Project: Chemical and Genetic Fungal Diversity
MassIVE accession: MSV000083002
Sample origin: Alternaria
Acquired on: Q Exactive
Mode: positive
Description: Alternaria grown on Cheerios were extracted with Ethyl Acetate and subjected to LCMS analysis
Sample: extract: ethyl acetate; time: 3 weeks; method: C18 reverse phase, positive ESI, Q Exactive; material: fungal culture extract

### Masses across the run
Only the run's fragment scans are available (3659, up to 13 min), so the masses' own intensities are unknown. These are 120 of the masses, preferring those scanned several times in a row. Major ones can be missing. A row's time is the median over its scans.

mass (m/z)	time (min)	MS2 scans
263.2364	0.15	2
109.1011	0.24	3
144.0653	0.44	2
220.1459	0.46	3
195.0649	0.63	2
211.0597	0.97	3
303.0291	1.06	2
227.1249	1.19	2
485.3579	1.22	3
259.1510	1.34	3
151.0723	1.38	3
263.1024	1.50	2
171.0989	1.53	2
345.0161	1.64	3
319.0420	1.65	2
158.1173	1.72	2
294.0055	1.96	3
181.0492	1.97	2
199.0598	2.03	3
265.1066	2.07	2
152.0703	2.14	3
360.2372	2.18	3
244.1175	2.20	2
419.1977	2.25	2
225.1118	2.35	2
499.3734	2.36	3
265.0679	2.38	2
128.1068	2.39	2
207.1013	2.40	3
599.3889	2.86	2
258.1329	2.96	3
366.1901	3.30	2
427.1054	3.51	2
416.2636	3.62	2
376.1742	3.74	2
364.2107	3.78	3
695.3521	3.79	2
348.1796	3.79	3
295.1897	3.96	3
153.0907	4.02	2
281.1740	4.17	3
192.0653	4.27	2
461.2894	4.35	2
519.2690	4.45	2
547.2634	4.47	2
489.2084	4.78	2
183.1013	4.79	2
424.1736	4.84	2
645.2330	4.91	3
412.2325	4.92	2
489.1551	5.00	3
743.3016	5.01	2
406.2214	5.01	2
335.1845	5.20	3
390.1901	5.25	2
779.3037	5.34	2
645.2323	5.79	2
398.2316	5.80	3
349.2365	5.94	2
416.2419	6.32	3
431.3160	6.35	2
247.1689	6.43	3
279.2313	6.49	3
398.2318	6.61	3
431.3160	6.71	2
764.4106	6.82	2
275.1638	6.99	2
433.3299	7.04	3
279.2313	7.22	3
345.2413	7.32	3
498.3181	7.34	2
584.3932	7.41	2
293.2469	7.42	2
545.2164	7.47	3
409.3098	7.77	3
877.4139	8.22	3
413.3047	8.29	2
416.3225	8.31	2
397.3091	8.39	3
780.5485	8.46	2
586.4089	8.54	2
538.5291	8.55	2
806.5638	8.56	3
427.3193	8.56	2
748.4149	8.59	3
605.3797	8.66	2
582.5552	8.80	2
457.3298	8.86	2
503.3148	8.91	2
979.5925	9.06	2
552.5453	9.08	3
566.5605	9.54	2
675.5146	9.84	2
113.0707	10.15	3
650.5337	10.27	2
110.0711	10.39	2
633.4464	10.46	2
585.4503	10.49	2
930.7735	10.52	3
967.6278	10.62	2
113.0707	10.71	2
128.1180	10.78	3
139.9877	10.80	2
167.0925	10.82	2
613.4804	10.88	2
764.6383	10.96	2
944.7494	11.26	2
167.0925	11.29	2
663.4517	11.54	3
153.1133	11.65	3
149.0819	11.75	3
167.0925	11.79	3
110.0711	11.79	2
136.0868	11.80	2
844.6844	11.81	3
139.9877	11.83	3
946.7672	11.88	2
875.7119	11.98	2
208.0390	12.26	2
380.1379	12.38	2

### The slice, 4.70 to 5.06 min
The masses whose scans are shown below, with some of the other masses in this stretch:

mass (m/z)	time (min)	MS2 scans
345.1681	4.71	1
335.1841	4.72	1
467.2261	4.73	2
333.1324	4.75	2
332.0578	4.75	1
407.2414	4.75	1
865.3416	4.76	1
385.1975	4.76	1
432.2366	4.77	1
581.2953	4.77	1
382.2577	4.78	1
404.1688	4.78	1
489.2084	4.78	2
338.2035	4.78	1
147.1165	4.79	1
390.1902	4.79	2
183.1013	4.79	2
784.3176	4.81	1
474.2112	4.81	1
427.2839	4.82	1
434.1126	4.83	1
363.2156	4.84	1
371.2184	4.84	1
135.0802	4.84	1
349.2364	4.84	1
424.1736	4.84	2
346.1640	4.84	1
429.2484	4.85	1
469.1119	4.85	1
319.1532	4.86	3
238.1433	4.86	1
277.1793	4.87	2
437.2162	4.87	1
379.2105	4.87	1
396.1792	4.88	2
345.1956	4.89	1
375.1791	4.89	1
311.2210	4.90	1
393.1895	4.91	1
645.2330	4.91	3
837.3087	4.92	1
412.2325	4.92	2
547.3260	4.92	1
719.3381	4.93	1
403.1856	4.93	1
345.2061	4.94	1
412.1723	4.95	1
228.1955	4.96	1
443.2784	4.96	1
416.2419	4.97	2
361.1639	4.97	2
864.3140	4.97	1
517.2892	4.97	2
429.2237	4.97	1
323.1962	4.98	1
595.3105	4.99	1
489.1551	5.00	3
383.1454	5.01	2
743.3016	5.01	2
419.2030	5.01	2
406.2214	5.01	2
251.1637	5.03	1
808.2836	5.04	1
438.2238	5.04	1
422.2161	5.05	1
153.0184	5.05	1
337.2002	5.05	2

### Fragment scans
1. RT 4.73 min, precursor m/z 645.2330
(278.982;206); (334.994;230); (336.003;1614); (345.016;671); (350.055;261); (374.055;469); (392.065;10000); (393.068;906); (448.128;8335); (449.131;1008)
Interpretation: Ion formula probably C33H39O13+. The selected precursor is its M+2 isotope peak.

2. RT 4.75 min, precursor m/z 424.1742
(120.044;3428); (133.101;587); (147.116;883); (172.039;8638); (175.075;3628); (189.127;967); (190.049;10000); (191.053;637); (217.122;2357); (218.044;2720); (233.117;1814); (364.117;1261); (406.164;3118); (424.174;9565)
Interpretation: C24H26NO6+; most likely C24H25NO6 as [M+H]+. No structure assigned.
Peak formulas, by exact mass: 120.044: C7H6NO+; 147.116: C11H15+; 172.039: C10H6NO2+; 175.075: C11H11O2+; 189.127: C13H17O+; 190.049: C10H8NO3+; 217.122: C14H17O2+; 218.044: C11H8NO4+; 233.117: C14H17O3+; 364.117: C21H18NO5+ (loss of C3H8O); 406.164: C24H24NO5+ (loss of H2O); 424.174: C24H26NO6+ (precursor)

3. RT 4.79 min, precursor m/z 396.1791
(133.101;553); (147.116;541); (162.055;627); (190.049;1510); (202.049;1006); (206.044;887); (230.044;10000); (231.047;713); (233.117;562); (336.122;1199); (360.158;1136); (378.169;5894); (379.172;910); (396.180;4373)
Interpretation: C23H26NO5+; most likely C23H25NO5 as [M+H]+. No structure assigned.
Peak formulas, by exact mass: 147.116: C11H15+; 162.055: C9H8NO2+; 190.049: C10H8NO3+; 202.049: C11H8NO3+; 206.044: C10H8NO4+; 230.044: C12H8NO4+; 233.117: C14H17O3+; 336.122: C20H18NO4+ (loss of C3H8O); 360.158: C23H22NO3+ (loss of 2 H2O); 378.169: C23H24NO4+ (loss of H2O); 396.180: C23H26NO5+ (precursor)

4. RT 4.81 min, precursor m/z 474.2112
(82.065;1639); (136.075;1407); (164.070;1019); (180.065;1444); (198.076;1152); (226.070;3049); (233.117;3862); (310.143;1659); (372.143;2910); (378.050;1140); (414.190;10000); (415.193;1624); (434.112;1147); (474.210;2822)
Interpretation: Ion formula C25H32NO8+; adduct and structure open.
Peak formulas, by exact mass: 82.065: C5H8N+; 136.075: C8H10NO+; 164.070: C9H10NO2+; 180.065: C9H10NO3+; 198.076: C9H12NO4+; 226.070: C10H12NO5+; 233.117: C14H17O3+; 310.143: C19H20NO3+; 372.143: C20H22NO6+; 414.190: C23H28NO6+ (loss of C2H4O2); 474.210: C25H32NO8+ (precursor)

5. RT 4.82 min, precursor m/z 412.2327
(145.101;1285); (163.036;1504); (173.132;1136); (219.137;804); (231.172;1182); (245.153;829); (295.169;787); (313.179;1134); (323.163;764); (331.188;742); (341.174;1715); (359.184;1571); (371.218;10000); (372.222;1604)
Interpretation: C21H34NO7+; most likely C21H30O7 as [M+NH4]+. No structure assigned. Some main peaks are unassigned, so the spectrum may be mixed.

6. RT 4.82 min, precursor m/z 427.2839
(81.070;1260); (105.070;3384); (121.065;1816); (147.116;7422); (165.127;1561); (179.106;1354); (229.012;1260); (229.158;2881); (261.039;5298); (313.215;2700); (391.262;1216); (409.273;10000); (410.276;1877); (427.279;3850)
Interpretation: C27H39O4+; most likely C27H38O4 as [M+H]+. No structure assigned.
Peak formulas, by exact mass: 81.070: C6H9+; 105.070: C8H9+; 121.065: C8H9O+; 147.116: C11H15+; 165.127: C11H17O+; 179.106: C11H15O2+; 229.158: C16H21O+; 313.215: C21H29O2+; 391.262: C27H35O2+ (loss of 2 H2O); 409.273: C27H37O3+ (loss of H2O); 427.279: C27H39O4+ (precursor)

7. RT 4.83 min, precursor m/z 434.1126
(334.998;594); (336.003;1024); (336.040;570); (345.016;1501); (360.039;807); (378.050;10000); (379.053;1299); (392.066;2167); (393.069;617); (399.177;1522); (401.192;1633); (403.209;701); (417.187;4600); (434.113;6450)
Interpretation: Precursor loses C3H6 to 392.066, C4H8 to 378.050.

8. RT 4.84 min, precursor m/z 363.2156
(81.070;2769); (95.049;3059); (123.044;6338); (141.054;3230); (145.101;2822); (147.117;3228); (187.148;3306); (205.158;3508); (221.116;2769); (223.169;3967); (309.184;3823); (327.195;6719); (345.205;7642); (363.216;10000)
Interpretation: C21H31O5+; most likely C21H30O5 as [M+H]+. No structure assigned. Likely class: Prenol lipids.
Ranked candidates for C21H30O5 [M+H]+: Tricycloalternarene K, CC(CCCC(C)C1=CCC2(C)OC3=C(CC12)C(=O)CCC3O)C(=O)O (0.08); CC(CCCC(C)C1=CCC2(C)OC3=C(CC12)C(=O)C(O)CC3)C(=O)O (0.04); CC(C=O)=CCCC(C)C1=CCC(C)(O)C1CC1=C(O)CCC(O)C1=O (0.03); not listed (0.85)
Peak formulas, by exact mass: 81.070: C6H9+; 95.049: C6H7O+; 123.044: C7H7O2+; 141.054: C7H9O3+; 145.101: C11H13+; 147.117: C11H15+; 187.148: C14H19+; 205.158: C14H21O+; 221.116: C13H17O3+; 223.169: C14H23O2+; 309.184: C21H25O2+ (loss of 3 H2O); 327.195: C21H27O3+ (loss of 2 H2O); 345.205: C21H29O4+ (loss of H2O); 363.216: C21H31O5+ (precursor)

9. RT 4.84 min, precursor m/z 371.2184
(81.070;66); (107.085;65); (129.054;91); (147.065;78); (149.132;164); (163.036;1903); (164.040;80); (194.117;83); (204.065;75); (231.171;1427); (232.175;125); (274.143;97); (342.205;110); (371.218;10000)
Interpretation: C21H32NaO4+; most likely C21H32O4 as [M+Na]+. No structure assigned.
Ranked candidates for C21H32O4 [M+Na]+: ACTG toxin B, CC(C)=CCC=C(C)C1CCC(C)(O)C1CC1=C(O)CCC(O)C1=O (0.04); CC(C)=CCCC(C)C1(O)CCC2(C)OC3=C(CC21)C(=O)C(O)CC3 (0.04); Tricycloalternarene I, CC(C)=CCCC(C)(O)C1CCC2(C)OC3=C(CC12)C(=O)C(O)CC3 (0.04); not listed (0.88)
Peak formulas, by exact mass: 129.054: C6H9O3+; 147.065: C6H11O4+; 149.132: C11H17+; 163.036: C7H8NaO3+; 231.171: C14H24NaO+; 371.218: C21H32NaO4+ (precursor)

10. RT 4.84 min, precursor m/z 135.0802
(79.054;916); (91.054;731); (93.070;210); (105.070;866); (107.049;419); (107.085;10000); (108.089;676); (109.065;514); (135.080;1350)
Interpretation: Ion formula C9H11O+; adduct and structure open. Likely class: Benzene and substituted derivatives.
Peak formulas, by exact mass: 79.054: C6H7+ (loss of C3H4O); 91.054: C7H7+ (loss of C2H4O); 105.070: C8H9+ (loss of CH2O); 107.049: C7H7O+ (loss of C2H4); 107.085: C8H11+ (loss of CO); 109.065: C7H9O+ (loss of C2H2); 135.080: C9H11O+ (precursor)

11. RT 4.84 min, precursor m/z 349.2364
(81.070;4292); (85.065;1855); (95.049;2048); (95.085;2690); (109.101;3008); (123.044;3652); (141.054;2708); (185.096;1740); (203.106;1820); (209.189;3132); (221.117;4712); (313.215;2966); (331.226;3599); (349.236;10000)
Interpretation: Elutes with scan 9, and the two masses fit one molecule, C21H32O4, as [M+Na]+ there and [M+H]+ here. The ion is then C21H33O4+.
Peak formulas, by exact mass: 81.070: C6H9+; 85.065: C5H9O+; 95.049: C6H7O+; 95.085: C7H11+; 109.101: C8H13+; 123.044: C7H7O2+; 141.054: C7H9O3+; 185.096: C13H13O+; 203.106: C13H15O2+; 209.189: C14H25O+; 221.117: C13H17O3+; 313.215: C21H29O2+ (loss of 2 H2O); 331.226: C21H31O3+ (loss of H2O); 349.236: C21H33O4+ (precursor)

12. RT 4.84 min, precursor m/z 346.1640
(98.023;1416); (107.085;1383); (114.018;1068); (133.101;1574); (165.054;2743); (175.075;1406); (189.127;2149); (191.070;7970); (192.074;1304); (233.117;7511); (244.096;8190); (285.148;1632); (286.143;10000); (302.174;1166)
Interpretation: C19H24NO5+; most likely C19H23NO5 as [M+H]+. No structure assigned.
Peak formulas, by exact mass: 98.023: C4H4NO2+; 107.085: C8H11+; 114.018: C4H4NO3+; 165.054: C9H9O3+; 175.075: C11H11O2+; 189.127: C13H17O+; 191.070: C11H11O3+; 233.117: C14H17O3+; 244.096: C14H14NO3+; 285.148: C18H21O3+ (loss of CH3NO2); 286.143: C17H20NO3+ (loss of C2H4O2); 302.174: C18H24NO3+ (loss of CO2)

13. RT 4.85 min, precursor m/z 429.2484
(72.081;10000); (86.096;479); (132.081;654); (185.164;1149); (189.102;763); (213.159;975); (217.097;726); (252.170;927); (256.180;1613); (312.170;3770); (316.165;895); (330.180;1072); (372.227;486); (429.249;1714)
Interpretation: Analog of Tentoxin (CC(C)CC1NC(=O)C(C)N(C)C(=O)CNC(=O)C(=Cc2ccccc2)N(C)C1=O); mass difference +14.0157, +CH2. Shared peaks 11, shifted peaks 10. Likely C23H32N4O4, observed as [M+H]+. The scaffold is a hypothesis.
Peak formulas, by exact mass: 72.081: C4H10N+; 86.096: C5H12N+; 132.081: C9H10N+; 185.164: C10H21N2O+; 189.102: C11H13N2O+; 213.159: C11H21N2O2+; 217.097: C12H13N2O2+; 252.170: C13H22N3O2+; 256.180: C16H22N3+; 312.170: C18H22N3O2+; 316.165: C17H22N3O3+; 330.180: C18H24N3O3+ (loss of C5H9NO); 372.227: C21H30N3O3+ (loss of C2H3NO); 429.249: C23H33N4O4+ (precursor)

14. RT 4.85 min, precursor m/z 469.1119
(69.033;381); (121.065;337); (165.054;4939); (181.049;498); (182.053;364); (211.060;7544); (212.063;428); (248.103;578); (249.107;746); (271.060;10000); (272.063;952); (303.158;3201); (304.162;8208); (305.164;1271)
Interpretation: C24H21O10+; most likely C24H20O10 as [M+H]+. No structure assigned. This scan alone may not settle the call.
Peak formulas, by exact mass: 165.054: C9H9O3+; 181.049: C9H9O4+; 211.060: C10H11O5+; 271.060: C15H11O5+

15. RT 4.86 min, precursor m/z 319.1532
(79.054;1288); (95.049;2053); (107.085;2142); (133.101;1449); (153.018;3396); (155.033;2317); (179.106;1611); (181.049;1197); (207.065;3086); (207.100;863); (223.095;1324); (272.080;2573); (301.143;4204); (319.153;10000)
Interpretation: Ion formula C18H23O5+; adduct and structure open. May be an in-source fragment.
Peak formulas, by exact mass: 79.054: C6H7+; 95.049: C6H7O+; 107.085: C8H11+; 153.018: C7H5O4+; 155.033: C7H7O4+; 179.106: C11H15O2+; 181.049: C9H9O4+; 207.065: C11H11O4+; 207.100: C12H15O3+; 223.095: C12H15O4+ (loss of C6H8O); 301.143: C18H21O4+ (loss of H2O); 319.153: C18H23O5+ (precursor)

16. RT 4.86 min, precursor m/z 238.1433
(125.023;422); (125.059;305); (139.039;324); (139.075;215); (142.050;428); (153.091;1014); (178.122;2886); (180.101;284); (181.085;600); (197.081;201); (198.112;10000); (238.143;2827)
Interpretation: Ion formula C13H20NO3+; adduct and structure open.
Peak formulas, by exact mass: 125.023: C6H5O3+; 142.050: C6H8NO3+ (loss of C7H12); 153.091: C9H13O2+ (loss of C4H7NO); 178.122: C11H16NO+ (loss of C2H4O2); 181.085: C10H13O3+ (loss of C3H7N); 198.112: C10H16NO3+ (loss of C3H4); 238.143: C13H20NO3+ (precursor)

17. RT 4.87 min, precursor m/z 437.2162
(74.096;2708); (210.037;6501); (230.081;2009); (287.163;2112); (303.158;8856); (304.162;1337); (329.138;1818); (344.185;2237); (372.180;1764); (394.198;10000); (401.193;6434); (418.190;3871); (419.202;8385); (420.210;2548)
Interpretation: Small ions: 74.096 C4H12N+.

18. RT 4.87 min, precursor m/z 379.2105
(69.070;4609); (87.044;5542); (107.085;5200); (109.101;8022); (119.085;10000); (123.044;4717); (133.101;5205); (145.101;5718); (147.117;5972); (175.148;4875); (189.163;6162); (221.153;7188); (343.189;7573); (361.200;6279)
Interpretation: Ion formula C21H31O6+; adduct and structure open.
Ranked candidates for C21H30O6 [M+H]+: Tricycloalterfurene F, CC(=CC1CC2(C)OC3=C(CC2O1)C(=O)C(O)CC3)CCCC(C)C(=O)O (0.07); Tricycloalterfurene E, CC(=CC1CC2(C)OC3=C(CC2O1)C(=O)CCC3O)CCCC(C)C(=O)O (0.03); not listed (0.90)
Peak formulas, by exact mass: 69.070: C5H9+; 87.044: C4H7O2+; 107.085: C8H11+; 109.101: C8H13+; 119.085: C9H11+; 123.044: C7H7O2+; 145.101: C11H13+; 147.117: C11H15+; 175.148: C13H19+; 189.163: C14H21+; 221.153: C14H21O2+; 343.189: C21H27O4+ (loss of 2 H2O); 361.200: C21H29O5+ (loss of H2O)

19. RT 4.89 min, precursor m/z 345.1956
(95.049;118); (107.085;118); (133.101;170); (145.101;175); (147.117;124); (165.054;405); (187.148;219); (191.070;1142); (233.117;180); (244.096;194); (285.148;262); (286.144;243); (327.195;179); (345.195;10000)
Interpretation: Small ions: 147.117 C11H15+, 145.101 C11H13+, 107.085 C8H11+, 95.049 C6H7O+.

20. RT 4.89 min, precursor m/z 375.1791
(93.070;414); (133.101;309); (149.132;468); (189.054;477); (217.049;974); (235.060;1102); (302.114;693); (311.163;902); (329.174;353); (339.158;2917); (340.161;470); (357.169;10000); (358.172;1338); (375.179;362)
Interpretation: Ion formula C21H27O6+; adduct and structure open.
Peak formulas, by exact mass: 93.070: C7H9+; 149.132: C11H17+; 189.054: C11H9O3+; 217.049: C12H9O4+; 235.060: C12H11O5+; 311.163: C20H23O3+ (loss of CH2O2 + H2O); 339.158: C21H23O4+ (loss of 2 H2O); 357.169: C21H25O5+ (loss of H2O); 375.179: C21H27O6+ (precursor)

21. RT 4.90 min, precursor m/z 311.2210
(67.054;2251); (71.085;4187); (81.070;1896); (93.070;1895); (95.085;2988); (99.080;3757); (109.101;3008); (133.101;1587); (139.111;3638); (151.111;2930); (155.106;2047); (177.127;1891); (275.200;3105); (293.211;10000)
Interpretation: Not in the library, but it fragments like FA 18:2;O offset by +13.9793 = +O -H2. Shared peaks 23, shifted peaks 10. Ion C18H31O4+, neutral C18H30O4. The scaffold is a hypothesis.
Peak formulas, by exact mass: 67.054: C5H7+; 71.085: C5H11+; 81.070: C6H9+; 93.070: C7H9+; 95.085: C7H11+; 99.080: C6H11O+; 109.101: C8H13+; 151.111: C10H15O+; 177.127: C12H17O+; 275.200: C18H27O2+ (loss of 2 H2O); 293.211: C18H29O3+ (loss of H2O)

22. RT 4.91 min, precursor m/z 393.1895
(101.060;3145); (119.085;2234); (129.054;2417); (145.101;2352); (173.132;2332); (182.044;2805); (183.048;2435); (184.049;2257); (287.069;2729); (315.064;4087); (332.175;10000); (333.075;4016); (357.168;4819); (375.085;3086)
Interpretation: Ion formula probably C21H29O7+.
Peak formulas, by exact mass: 101.060: C5H9O2+; 119.085: C9H11+; 129.054: C6H9O3+; 145.101: C11H13+; 173.132: C13H17+; 357.168: C21H25O5+ (loss of 2 H2O)

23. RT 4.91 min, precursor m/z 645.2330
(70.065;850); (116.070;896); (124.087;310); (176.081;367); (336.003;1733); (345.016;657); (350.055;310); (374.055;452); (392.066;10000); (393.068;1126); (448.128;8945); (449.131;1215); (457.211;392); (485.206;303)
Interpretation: Ion formula probably C33H39O13+. The selected precursor is its M+2 isotope peak.

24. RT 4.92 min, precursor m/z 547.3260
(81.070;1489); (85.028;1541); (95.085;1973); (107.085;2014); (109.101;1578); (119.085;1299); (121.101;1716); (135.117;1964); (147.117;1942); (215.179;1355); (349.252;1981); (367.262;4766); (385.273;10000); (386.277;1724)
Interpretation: C31H47O8+; most likely C31H46O8 as [M+H]+. No structure assigned.
Peak formulas, by exact mass: 81.070: C6H9+; 85.028: C4H5O2+; 95.085: C7H11+; 107.085: C8H11+; 109.101: C8H13+; 119.085: C9H11+; 121.101: C9H13+; 135.117: C10H15+; 147.117: C11H15+; 215.179: C16H23+; 349.252: C25H33O+; 367.262: C25H35O2+; 385.273: C25H37O3+

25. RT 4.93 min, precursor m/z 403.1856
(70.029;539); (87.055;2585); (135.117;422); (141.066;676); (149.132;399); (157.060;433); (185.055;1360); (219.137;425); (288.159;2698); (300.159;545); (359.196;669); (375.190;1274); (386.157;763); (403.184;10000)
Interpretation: C21H27N2O6+; most likely C21H26N2O6 as [M+H]+. No structure assigned.
Peak formulas, by exact mass: 70.029: C3H4NO+; 87.055: C3H7N2O+; 135.117: C10H15+; 141.066: C6H9N2O2+; 149.132: C11H17+; 157.060: C6H9N2O3+; 185.055: C7H9N2O4+; 219.137: C14H19O2+; 288.159: C17H22NO3+; 300.159: C18H22NO3+; 359.196: C20H27N2O4+ (loss of CO2); 375.190: C20H27N2O5+ (loss of CO); 403.184: C21H27N2O6+ (precursor)

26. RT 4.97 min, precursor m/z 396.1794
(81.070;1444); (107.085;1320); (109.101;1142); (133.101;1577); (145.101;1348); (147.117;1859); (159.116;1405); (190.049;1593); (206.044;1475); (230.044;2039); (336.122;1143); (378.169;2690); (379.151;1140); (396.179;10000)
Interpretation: Ion formula probably C23H26NO5+.
Peak formulas, by exact mass: 81.070: C6H9+; 107.085: C8H11+; 109.101: C8H13+; 145.101: C11H13+; 147.117: C11H15+; 159.116: C12H15+; 190.049: C10H8NO3+; 206.044: C10H8NO4+; 230.044: C12H8NO4+; 336.122: C20H18NO4+ (loss of C3H8O); 378.169: C23H24NO4+ (loss of H2O); 396.179: C23H26NO5+ (precursor)

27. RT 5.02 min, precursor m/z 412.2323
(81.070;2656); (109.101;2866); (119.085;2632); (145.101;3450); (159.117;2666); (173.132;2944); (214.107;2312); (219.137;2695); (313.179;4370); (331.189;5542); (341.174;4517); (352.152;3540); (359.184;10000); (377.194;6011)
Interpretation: Ion formula C21H34NO7+; adduct and structure open.
Peak formulas, by exact mass: 81.070: C6H9+; 109.101: C8H13+; 119.085: C9H11+; 145.101: C11H13+; 159.117: C12H15+; 173.132: C13H17+; 214.107: C10H16NO4+; 219.137: C14H19O2+; 313.179: C20H25O3+; 331.189: C20H27O4+; 341.174: C21H25O4+; 352.152: C18H24O7+•; 359.184: C21H27O5+ (loss of 2 H2O + NH3); 377.194: C21H29O6+ (loss of H2O + NH3)

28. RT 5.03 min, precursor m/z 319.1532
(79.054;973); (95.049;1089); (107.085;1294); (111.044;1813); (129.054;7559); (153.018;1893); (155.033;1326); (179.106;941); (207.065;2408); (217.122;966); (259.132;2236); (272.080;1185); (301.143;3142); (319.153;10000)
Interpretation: Ion formula C18H23O5+; adduct and structure open.
Peak formulas, by exact mass: 79.054: C6H7+; 95.049: C6H7O+; 107.085: C8H11+; 111.044: C6H7O2+; 129.054: C6H9O3+; 153.018: C7H5O4+; 155.033: C7H7O4+; 179.106: C11H15O2+; 207.065: C11H11O4+; 217.122: C14H17O2+; 259.132: C16H19O3+ (loss of C2H4O2); 301.143: C18H21O4+ (loss of H2O); 319.153: C18H23O5+ (precursor)

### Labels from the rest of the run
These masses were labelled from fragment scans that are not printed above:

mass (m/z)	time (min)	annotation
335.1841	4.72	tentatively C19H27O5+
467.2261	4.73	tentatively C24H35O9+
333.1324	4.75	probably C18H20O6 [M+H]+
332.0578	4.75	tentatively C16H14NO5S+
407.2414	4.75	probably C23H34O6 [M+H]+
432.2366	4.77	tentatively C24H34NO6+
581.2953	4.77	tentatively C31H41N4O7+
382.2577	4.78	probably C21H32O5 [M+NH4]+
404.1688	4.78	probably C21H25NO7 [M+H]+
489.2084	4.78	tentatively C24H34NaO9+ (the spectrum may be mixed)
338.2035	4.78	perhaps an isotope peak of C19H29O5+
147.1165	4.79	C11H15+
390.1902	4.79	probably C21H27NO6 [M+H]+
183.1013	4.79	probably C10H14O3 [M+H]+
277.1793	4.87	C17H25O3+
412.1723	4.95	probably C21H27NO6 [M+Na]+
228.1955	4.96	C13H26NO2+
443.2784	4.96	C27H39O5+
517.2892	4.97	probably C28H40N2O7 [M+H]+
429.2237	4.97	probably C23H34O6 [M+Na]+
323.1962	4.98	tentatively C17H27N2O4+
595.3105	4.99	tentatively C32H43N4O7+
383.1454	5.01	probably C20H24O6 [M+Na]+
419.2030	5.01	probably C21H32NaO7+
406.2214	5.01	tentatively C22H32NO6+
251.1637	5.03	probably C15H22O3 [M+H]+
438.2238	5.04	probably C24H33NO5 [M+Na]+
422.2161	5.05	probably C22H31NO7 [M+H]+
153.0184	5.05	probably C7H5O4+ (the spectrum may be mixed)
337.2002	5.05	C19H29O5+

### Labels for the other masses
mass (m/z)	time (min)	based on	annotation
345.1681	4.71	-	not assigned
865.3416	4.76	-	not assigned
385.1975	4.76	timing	probably [M+Na]+ of the molecule that gives 363.2156 (C21H30O5)
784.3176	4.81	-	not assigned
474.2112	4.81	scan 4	C25H32NO8+
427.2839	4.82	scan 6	probably C27H38O4 [M+H]+
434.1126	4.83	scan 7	not assigned
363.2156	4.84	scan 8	probably C21H30O5 [M+H]+
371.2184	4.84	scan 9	probably C21H32O4 [M+Na]+
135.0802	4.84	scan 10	C9H11O+
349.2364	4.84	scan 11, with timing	probably [M+H]+ of the molecule that gives 371.2184 (C21H32O4)
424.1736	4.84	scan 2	probably C24H25NO6 [M+H]+
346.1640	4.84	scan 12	probably C19H23NO5 [M+H]+
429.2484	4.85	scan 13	probably C23H32N4O4 [M+H]+
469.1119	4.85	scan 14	probably C24H20O10 [M+H]+
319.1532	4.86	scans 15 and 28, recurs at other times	C18H23O5+ (perhaps background, or a peak's tail)
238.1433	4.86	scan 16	C13H20NO3+
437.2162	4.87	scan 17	not assigned
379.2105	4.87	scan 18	C21H31O6+
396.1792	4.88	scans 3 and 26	probably C23H25NO5 [M+H]+
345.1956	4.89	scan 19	not assigned
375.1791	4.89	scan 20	C21H27O6+
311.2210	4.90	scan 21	C18H31O4+
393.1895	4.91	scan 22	tentatively C21H29O7+
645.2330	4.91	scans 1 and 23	perhaps an isotope peak of C33H39O13+
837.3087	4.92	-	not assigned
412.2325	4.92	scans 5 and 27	probably C21H30O7 [M+NH4]+ (the spectrum may be mixed)
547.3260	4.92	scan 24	probably C31H46O8 [M+H]+
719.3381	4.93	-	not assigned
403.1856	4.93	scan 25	probably C21H26N2O6 [M+H]+
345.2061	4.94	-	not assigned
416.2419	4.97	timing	probably [M+H]+ of the molecule that gives 438.2238 (C24H33NO5)
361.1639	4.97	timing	probably [M+H]+ of the molecule that gives 383.1454 (C20H24O6)
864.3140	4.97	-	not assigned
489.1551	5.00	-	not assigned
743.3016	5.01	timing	probably [2M+Na]+ of the molecule that gives 383.1454 (C20H24O6)
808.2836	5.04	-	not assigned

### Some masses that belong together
- At 4.84 min, 2 masses probably come from one molecule, C21H30O5: 363.2156 [M+H]+ and 385.1975 [M+Na]+.
- At 4.84 min, 2 masses probably come from one molecule, C21H32O4: 371.2184 [M+Na]+ and 349.2364 [M+H]+.
- At 5.01 min, 3 masses probably come from one molecule, C20H24O6: 383.1454 [M+Na]+, 361.1639 [M+H]+ and 743.3016 [2M+Na]+.
- At 5.04 min, 2 masses probably come from one molecule, C24H33NO5: 438.2238 [M+Na]+ and 416.2419 [M+H]+.